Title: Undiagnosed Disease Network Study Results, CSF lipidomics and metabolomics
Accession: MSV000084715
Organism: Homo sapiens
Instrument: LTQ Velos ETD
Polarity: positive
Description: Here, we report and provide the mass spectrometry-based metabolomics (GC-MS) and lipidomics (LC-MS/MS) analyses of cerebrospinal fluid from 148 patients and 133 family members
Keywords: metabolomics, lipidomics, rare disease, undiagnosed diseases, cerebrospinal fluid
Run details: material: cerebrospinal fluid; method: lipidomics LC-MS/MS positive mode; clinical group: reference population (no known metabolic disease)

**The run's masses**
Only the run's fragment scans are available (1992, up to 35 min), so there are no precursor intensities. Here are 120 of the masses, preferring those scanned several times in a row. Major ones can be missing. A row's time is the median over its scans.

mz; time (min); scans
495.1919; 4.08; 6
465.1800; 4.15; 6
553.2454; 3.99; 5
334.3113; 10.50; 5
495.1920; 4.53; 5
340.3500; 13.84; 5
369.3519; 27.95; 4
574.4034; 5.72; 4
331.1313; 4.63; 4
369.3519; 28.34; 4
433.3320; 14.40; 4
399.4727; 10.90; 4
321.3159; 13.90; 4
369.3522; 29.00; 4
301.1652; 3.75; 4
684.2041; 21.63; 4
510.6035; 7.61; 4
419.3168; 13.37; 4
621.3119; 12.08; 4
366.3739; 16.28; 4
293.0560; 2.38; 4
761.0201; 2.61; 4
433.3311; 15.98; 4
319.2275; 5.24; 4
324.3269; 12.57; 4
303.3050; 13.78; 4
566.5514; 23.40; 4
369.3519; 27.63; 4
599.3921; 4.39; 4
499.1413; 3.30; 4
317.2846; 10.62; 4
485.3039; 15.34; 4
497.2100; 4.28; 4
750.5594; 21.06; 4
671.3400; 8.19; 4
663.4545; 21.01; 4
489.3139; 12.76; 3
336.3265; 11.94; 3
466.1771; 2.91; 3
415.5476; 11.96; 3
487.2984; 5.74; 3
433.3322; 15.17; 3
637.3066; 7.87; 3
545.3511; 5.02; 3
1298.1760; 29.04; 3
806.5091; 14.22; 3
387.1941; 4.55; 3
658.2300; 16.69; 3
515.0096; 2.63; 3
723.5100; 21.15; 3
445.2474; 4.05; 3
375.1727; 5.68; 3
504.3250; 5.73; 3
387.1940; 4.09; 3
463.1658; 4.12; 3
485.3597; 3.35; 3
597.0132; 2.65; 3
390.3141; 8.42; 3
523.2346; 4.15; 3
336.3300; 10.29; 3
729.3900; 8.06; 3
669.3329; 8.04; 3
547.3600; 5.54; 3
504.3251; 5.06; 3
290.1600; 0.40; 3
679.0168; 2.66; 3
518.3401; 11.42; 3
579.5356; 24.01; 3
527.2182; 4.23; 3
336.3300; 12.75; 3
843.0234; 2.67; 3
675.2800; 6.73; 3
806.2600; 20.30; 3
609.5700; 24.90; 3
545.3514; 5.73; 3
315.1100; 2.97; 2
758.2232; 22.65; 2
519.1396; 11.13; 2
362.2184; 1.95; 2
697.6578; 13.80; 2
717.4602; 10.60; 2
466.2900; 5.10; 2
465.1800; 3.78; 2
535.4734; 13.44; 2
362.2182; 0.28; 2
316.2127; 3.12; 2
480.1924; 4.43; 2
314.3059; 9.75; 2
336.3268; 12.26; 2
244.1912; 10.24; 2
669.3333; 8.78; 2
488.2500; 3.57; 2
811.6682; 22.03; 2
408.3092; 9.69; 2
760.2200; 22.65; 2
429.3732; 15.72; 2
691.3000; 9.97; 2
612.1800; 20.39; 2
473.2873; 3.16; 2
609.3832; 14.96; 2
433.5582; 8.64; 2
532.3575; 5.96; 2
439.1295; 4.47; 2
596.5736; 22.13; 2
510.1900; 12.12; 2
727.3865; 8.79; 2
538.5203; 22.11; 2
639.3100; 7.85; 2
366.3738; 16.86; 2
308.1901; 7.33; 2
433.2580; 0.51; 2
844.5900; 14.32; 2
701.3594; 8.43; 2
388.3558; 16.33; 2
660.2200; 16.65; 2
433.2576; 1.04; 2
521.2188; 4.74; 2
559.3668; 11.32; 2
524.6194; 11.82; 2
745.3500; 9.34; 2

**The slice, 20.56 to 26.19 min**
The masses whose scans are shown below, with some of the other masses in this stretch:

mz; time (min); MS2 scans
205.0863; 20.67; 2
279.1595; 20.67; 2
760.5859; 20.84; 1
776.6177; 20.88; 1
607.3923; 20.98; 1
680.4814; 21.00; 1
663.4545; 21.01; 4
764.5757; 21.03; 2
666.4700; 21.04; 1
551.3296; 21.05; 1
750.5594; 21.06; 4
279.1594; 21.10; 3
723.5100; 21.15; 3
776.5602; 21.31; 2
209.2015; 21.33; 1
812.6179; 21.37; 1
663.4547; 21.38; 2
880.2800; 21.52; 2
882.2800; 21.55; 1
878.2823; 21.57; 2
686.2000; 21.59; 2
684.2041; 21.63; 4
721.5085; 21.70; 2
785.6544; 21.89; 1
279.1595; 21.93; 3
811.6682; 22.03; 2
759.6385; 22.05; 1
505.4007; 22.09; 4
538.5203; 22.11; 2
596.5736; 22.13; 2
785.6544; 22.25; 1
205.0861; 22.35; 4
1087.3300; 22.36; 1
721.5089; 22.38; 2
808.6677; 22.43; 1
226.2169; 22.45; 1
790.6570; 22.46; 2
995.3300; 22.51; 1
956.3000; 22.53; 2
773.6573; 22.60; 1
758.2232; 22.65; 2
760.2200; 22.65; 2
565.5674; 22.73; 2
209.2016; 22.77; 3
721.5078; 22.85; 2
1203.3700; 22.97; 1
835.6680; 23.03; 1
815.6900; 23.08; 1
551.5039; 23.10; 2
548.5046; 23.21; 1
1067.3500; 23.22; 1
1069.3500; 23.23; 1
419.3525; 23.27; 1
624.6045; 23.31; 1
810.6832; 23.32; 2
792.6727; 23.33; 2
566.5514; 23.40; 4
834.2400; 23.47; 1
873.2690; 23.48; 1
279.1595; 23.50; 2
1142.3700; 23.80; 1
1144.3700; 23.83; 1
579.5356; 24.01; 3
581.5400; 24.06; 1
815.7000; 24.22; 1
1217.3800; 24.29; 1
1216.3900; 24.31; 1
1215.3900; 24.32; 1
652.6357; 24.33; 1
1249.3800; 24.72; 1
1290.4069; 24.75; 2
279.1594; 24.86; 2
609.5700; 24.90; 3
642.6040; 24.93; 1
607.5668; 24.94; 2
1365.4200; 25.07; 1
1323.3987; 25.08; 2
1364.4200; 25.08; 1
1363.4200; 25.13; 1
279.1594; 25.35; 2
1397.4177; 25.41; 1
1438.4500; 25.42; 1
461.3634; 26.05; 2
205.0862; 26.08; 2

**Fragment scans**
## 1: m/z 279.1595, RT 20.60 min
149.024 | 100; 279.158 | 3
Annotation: Likely formula C16H22O4 ([M+H]+, ion C16H23O4+). (p = 0.86).
Structure candidates for C16H22O4 [M+H]+, most likely first: 0.35 Dibutyl phthalate, CCCCOC(=O)c1ccccc1C(=O)OCCCC | 0.05 Octyl hydrogen phthalate, CCCCCCCCOC(=O)c1ccccc1C(=O)O | 0.04 Diisobutyl phthalate, CC(C)COC(=O)c1ccccc1C(=O)OCC(C)C | 0.56 not listed

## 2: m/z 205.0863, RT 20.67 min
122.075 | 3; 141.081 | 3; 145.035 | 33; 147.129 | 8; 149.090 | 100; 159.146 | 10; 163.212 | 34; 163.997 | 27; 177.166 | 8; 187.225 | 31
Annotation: Tentative composition C12H13O3+. This scan alone may not settle the call. Some main peaks are unassigned, so the spectrum may be mixed.

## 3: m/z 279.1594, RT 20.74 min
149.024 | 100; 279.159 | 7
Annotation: Likely formula C16H22O4 ([M+H]+, ion C16H23O4+). (p = 0.95). Class: Benzene and substituted derivatives.
Structure candidates for C16H22O4 [M+H]+, most likely first: 0.20 Octyl hydrogen phthalate, CCCCCCCCOC(=O)c1ccccc1C(=O)O | 0.06 Dibutyl phthalate, CCCCOC(=O)c1ccccc1C(=O)OCCCC | 0.05 Diisobutyl phthalate, CC(C)COC(=O)c1ccccc1C(=O)OCC(C)C | 0.69 not listed

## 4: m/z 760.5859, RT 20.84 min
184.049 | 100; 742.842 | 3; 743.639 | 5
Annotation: The ion is C42H83NO8P+. This scan alone may not settle the call.

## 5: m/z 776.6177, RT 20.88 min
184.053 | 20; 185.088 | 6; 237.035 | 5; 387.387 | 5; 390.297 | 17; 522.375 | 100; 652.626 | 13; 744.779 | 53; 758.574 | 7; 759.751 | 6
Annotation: Tentative composition C43H87NO8P+. Some main peaks are unassigned, so the spectrum may be mixed.

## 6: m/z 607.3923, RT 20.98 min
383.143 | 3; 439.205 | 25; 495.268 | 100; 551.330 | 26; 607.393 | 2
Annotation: Neutral losses: C4H8 to 551.330. Likely formula C38H55O4P ([M+H]+, ion C38H56O4P+). (p = 0.88). Class: Organic phosphoric acids and derivatives.
Structure candidates for C38H55O4P [M+H]+, most likely first: 0.16 CC(C)(C)c1ccc(OP(=O)(Oc2ccc(C(C)(C)C)cc2C(C)(C)C)Oc2ccc(C(C)(C)C)cc2C(C)(C)C)cc1 (in silico) | 0.04 (2-tert-butylphenyl) bis(2,4-ditert-butylphenyl) phosphate, CC(C)(C)c1ccc(OP(=O)(Oc2ccccc2C(C)(C)C)Oc2ccc(C(C)(C)C)cc2C(C)(C)C)c(C(C)(C)C)c1 | 0.80 not listed

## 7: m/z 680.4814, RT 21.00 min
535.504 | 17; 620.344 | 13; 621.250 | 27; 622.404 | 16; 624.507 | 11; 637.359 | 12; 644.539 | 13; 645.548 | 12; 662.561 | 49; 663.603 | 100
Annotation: Tentative composition C42H67NO4P+. Another ion of the same compound would help confirm this.

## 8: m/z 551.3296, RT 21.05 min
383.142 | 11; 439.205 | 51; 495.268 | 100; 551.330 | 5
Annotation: Neutral losses: C4H8 to 495.268. Likely formula C34H47O4P ([M+H]+, ion C34H48O4P+). (p = 0.75).
Structure candidates for C34H47O4P [M+H]+, most likely first: 0.28 bis(2,4-ditert-butylphenyl) phenyl phosphate, CC(C)(C)c1ccc(OP(=O)(Oc2ccccc2)Oc2ccc(C(C)(C)C)cc2C(C)(C)C)c(C(C)(C)C)c1 | 0.03 CC(C)(C)c1ccc(OP(=O)(Oc2ccc(C(C)(C)C)cc2)Oc2ccc(C(C)(C)C)cc2C(C)(C)C)cc1 (in silico) | 0.69 not listed

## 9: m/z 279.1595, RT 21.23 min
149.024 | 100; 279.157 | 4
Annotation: Likely formula C16H22O4 ([M+H]+, ion C16H23O4+). (p = 0.92) Class: Benzene and substituted derivatives.

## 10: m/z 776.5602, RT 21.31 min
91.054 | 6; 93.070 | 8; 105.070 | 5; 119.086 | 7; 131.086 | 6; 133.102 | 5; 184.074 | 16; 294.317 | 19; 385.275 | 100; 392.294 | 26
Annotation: The ion is C45H79NO7P+. (p = 1.00)

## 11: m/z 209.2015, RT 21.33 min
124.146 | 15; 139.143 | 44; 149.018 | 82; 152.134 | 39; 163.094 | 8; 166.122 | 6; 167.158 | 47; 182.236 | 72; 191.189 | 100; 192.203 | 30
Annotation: The ion is C13H25N2+. This scan alone may not settle the call.

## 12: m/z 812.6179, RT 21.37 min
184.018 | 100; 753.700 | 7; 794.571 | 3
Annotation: Tentative composition C46H87NO8P+. Some main peaks are unassigned, so the spectrum may be mixed.

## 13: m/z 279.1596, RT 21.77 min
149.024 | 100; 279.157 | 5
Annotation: Likely formula C16H22O4 ([M+H]+, ion C16H23O4+). (p = 0.95). Class: Benzene and substituted derivatives.
Structure candidates for C16H22O4 [M+H]+, most likely first: 0.21 Dibutyl phthalate, CCCCOC(=O)c1ccccc1C(=O)OCCCC | 0.05 Octyl hydrogen phthalate, CCCCCCCCOC(=O)c1ccccc1C(=O)O | 0.04 Diisobutyl phthalate, CC(C)COC(=O)c1ccccc1C(=O)OCC(C)C | 0.70 not listed

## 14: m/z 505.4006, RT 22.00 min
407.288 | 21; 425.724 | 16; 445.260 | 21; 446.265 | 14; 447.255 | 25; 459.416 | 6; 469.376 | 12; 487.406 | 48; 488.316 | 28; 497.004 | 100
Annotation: Tentative composition C30H53N2O4+. This scan alone may not settle the call.

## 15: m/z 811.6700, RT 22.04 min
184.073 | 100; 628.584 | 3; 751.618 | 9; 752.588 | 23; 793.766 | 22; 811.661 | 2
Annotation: SM 42:3;O2, C47H91N2O6P, [M+H]+; sphingomyelin by its class-specific fragments. Only the total of carbons and double bonds is known.

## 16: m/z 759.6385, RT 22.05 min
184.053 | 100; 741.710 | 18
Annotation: Likely the lipid PE-Cer 41:1;O2 (C43H87N2O6P, [M+H]+). (p = 0.71)

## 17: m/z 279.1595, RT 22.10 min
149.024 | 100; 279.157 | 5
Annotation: Likely formula C16H22O4 ([M+H]+, ion C16H23O4+). (p = 0.95). Class: Benzene and substituted derivatives.
Structure candidates for C16H22O4 [M+H]+, most likely first: 0.21 Diisobutyl phthalate, CC(C)COC(=O)c1ccccc1C(=O)OCC(C)C | 0.06 Dibutyl phthalate, CCCCOC(=O)c1ccccc1C(=O)OCCCC | 0.06 Octyl hydrogen phthalate, CCCCCCCCOC(=O)c1ccccc1C(=O)O | 0.67 not listed

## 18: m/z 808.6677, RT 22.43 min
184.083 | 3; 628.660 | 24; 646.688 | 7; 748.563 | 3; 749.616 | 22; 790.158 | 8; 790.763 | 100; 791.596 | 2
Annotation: Tentative composition C48H90NO8+. This scan alone may not settle the call.

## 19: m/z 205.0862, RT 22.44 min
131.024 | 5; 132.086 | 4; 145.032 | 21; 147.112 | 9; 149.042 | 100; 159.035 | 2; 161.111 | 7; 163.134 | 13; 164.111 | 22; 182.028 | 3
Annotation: Tentative composition C12H13O3+. This scan alone may not settle the call. Some main peaks are unassigned, so the spectrum may be mixed.

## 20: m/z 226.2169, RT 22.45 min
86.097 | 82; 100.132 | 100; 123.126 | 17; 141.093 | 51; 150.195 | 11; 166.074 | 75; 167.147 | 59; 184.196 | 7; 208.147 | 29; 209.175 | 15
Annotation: Tentative composition C14H28NO+. This scan alone may not settle the call.

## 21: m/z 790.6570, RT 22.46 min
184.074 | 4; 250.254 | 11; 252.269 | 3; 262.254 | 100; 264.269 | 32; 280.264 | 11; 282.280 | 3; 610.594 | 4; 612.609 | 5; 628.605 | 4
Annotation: A weak lead: HexCer 42:3;O2, C48H89NO8, [M+H-H2O]+. (p = 0.57)

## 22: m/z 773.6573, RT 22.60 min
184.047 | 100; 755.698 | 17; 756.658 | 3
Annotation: Tentative composition C44H90N2O6P+. This scan alone may not settle the call.

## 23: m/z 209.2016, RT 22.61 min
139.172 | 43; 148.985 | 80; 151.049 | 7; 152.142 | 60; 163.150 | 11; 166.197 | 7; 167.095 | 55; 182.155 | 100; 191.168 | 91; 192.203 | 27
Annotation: The ion is C13H25N2+. This scan alone may not settle the call.

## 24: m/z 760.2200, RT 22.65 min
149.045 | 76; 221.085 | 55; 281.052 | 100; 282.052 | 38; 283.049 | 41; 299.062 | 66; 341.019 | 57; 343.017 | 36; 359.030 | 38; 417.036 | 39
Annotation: Fragments with one fitting formula: 149.045 C5H9O5+.

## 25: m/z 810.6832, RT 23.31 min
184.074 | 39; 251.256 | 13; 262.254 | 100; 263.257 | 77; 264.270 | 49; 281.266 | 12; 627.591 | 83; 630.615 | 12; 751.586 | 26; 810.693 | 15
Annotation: [M+H]+ of HexCer 42:2;O2, C48H91NO8 (rule-based lipid annotation).

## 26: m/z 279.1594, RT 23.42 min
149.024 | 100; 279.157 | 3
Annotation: Likely formula C16H22O4 ([M+H]+, ion C16H23O4+). (p = 0.95). Class: Benzene and substituted derivatives.
Structure candidates for C16H22O4 [M+H]+, most likely first: 0.21 Dibutyl phthalate, CCCCOC(=O)c1ccccc1C(=O)OCCCC | 0.06 Diisobutyl phthalate, CC(C)COC(=O)c1ccccc1C(=O)OCC(C)C | 0.06 Octyl hydrogen phthalate, CCCCCCCCOC(=O)c1ccccc1C(=O)O | 0.67 not listed

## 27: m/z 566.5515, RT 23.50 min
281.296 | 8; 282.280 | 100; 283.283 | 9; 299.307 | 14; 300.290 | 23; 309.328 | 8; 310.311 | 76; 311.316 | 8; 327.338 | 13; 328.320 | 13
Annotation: Likely formula C36H71NO3 ([M+H]+, ion C36H72NO3+). (p = 0.96). Class: Fatty Acyls.
Structure candidates for C36H71NO3 [M+H]+, most likely first: 0.06 N-hexadecanoyl-N-(2-hydroxyethyl)octadecanamide, CCCCCCCCCCCCCCCCCC(=O)N(CCO)C(=O)CCCCCCCCCCCCCCC | 0.03 CCCCCCCCCCCCCCCCCC(=O)NCCOC(=O)CCCCCCCCCCCCCCC (in silico) | 0.03 CCCCCCCCCCCCCCCCCC(=O)OCCNC(=O)CCCCCCCCCCCCCCC (in silico) | 0.88 not listed

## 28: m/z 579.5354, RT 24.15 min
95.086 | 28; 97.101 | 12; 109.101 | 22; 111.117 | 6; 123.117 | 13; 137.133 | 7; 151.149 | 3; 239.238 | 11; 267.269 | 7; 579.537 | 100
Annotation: The ion is C37H71O4+. (p = 1.00)

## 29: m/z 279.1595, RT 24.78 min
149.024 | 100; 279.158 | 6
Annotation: Likely formula C16H22O4 ([M+H]+, ion C16H23O4+). (p = 0.95).
Structure candidates for C16H22O4 [M+H]+, most likely first: 0.21 Dibutyl phthalate, CCCCOC(=O)c1ccccc1C(=O)OCCCC | 0.05 Octyl hydrogen phthalate, CCCCCCCCOC(=O)c1ccccc1C(=O)O | 0.04 Diisobutyl phthalate, CC(C)COC(=O)c1ccccc1C(=O)OCC(C)C | 0.70 not listed

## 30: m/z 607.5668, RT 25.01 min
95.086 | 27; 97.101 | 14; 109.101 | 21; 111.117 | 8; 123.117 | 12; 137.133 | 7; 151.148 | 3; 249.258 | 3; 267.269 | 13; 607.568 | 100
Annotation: The ion is C39H75O4+. (p = 1.00)

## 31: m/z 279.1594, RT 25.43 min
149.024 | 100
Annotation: Likely formula C16H22O4 ([M+H]+, ion C16H23O4+). (p = 0.96)

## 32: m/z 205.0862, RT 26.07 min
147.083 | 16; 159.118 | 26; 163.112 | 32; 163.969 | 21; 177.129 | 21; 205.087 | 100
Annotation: Tentative composition C12H13O3+. This scan alone may not settle the call.

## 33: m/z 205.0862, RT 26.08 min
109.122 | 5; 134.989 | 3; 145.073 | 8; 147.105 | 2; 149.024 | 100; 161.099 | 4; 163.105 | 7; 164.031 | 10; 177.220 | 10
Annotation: Neutral losses: C4H8 to 149.024. Tentative composition C12H13O3+. This scan alone may not settle the call. (p = 0.87).
Structure candidates, most likely first: 0.21 1-(3,5-diacetylphenyl)ethanone, CC(=O)c1cc(C(C)=O)cc(C(C)=O)c1 as [M+H]+ | 0.03 7,8-dihydroxy-3,5,7-trimethyl-8H-isochromen-6-one, CC1=CC2=C(C)C(=O)C(C)(O)C(O)C2=CO1 as [M+H-H2O]+ | 0.76 not listed

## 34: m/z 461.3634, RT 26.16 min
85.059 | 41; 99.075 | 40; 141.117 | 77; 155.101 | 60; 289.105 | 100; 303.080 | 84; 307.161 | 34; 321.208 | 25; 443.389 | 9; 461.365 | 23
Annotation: Tentative composition C29H49O4+. This scan alone may not settle the call. Some main peaks are unassigned, so the spectrum may be mixed.

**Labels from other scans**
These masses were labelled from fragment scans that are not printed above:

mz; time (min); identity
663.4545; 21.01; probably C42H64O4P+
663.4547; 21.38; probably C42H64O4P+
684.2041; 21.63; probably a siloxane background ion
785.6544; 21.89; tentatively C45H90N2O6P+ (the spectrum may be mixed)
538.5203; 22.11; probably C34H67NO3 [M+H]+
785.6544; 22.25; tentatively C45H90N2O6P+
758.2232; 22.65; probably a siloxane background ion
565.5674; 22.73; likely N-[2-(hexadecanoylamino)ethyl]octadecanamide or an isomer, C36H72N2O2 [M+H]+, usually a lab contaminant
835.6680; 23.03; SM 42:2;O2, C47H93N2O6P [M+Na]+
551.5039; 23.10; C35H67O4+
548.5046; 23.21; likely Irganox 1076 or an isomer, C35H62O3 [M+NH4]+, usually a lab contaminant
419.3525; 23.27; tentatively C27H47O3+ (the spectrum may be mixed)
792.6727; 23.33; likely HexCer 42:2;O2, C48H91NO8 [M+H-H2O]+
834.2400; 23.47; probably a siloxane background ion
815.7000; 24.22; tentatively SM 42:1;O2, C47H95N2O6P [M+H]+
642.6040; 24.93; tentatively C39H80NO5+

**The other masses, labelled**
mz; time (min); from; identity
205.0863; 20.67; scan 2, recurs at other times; tentatively C12H13O3+ (the spectrum may be mixed) (perhaps background, or a peak's tail)
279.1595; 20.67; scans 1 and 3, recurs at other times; probably C16H22O4 [M+H]+ (perhaps background, or a peak's tail)
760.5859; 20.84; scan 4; probably C42H83NO8P+
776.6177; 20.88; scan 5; tentatively C43H87NO8P+ (the spectrum may be mixed)
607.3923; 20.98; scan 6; probably C38H55O4P [M+H]+
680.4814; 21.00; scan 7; tentatively C42H67NO4P+
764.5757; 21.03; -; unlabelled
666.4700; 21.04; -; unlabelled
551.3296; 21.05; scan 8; probably C34H47O4P [M+H]+
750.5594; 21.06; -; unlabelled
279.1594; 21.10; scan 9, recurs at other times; probably C16H22O4 [M+H]+ (perhaps background, or a peak's tail)
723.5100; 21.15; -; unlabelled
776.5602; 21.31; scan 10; C45H79NO7P+
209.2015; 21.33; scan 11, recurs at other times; probably C13H25N2+ (perhaps background, or a peak's tail)
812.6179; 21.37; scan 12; tentatively C46H87NO8P+ (the spectrum may be mixed)
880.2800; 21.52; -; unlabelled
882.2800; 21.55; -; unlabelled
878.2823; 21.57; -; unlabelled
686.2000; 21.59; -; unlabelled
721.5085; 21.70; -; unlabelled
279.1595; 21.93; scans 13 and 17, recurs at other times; probably C16H22O4 [M+H]+ (perhaps background, or a peak's tail)
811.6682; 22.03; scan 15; SM 42:3;O2, C47H91N2O6P [M+H]+
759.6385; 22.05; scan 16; likely PE-Cer 41:1;O2, C43H87N2O6P [M+H]+
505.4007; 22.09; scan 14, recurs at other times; tentatively C30H53N2O4+ (perhaps background, or a peak's tail)
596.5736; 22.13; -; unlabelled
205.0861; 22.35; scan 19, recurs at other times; tentatively C12H13O3+ (the spectrum may be mixed) (perhaps background, or a peak's tail)
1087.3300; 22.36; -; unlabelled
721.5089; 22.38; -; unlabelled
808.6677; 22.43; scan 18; tentatively C48H90NO8+
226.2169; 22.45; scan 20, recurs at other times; tentatively C14H28NO+ (perhaps background, or a peak's tail)
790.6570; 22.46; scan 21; tentatively HexCer 42:3;O2, C48H89NO8 [M+H-H2O]+
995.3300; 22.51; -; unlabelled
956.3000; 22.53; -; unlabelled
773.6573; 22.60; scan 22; tentatively C44H90N2O6P+
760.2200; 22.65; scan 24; unlabelled
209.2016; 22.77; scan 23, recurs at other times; probably C13H25N2+ (perhaps background, or a peak's tail)
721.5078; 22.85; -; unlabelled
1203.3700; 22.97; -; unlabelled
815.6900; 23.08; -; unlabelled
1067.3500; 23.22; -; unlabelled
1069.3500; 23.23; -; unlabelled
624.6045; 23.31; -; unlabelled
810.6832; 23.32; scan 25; HexCer 42:2;O2, C48H91NO8 [M+H]+
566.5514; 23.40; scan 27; probably C36H71NO3 [M+H]+
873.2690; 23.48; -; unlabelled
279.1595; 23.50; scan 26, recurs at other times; probably C16H22O4 [M+H]+ (perhaps background, or a peak's tail)
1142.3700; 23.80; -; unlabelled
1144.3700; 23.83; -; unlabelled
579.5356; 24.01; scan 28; C37H71O4+
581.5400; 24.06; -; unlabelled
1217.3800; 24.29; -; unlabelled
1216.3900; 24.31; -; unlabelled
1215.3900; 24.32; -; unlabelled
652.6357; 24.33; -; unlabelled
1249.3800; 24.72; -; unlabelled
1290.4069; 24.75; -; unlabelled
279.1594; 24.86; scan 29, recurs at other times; probably C16H22O4 [M+H]+ (perhaps background, or a peak's tail)
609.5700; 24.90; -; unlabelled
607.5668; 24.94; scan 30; C39H75O4+
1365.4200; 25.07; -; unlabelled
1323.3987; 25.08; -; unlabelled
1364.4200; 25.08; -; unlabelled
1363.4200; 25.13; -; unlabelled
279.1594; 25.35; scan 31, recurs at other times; probably C16H22O4 [M+H]+ (perhaps background, or a peak's tail)
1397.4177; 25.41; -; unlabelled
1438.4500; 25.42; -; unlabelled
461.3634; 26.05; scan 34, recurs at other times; tentatively C29H49O4+ (the spectrum may be mixed) (perhaps background, or a peak's tail)
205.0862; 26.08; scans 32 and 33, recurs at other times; tentatively C12H13O3+ (perhaps background, or a peak's tail)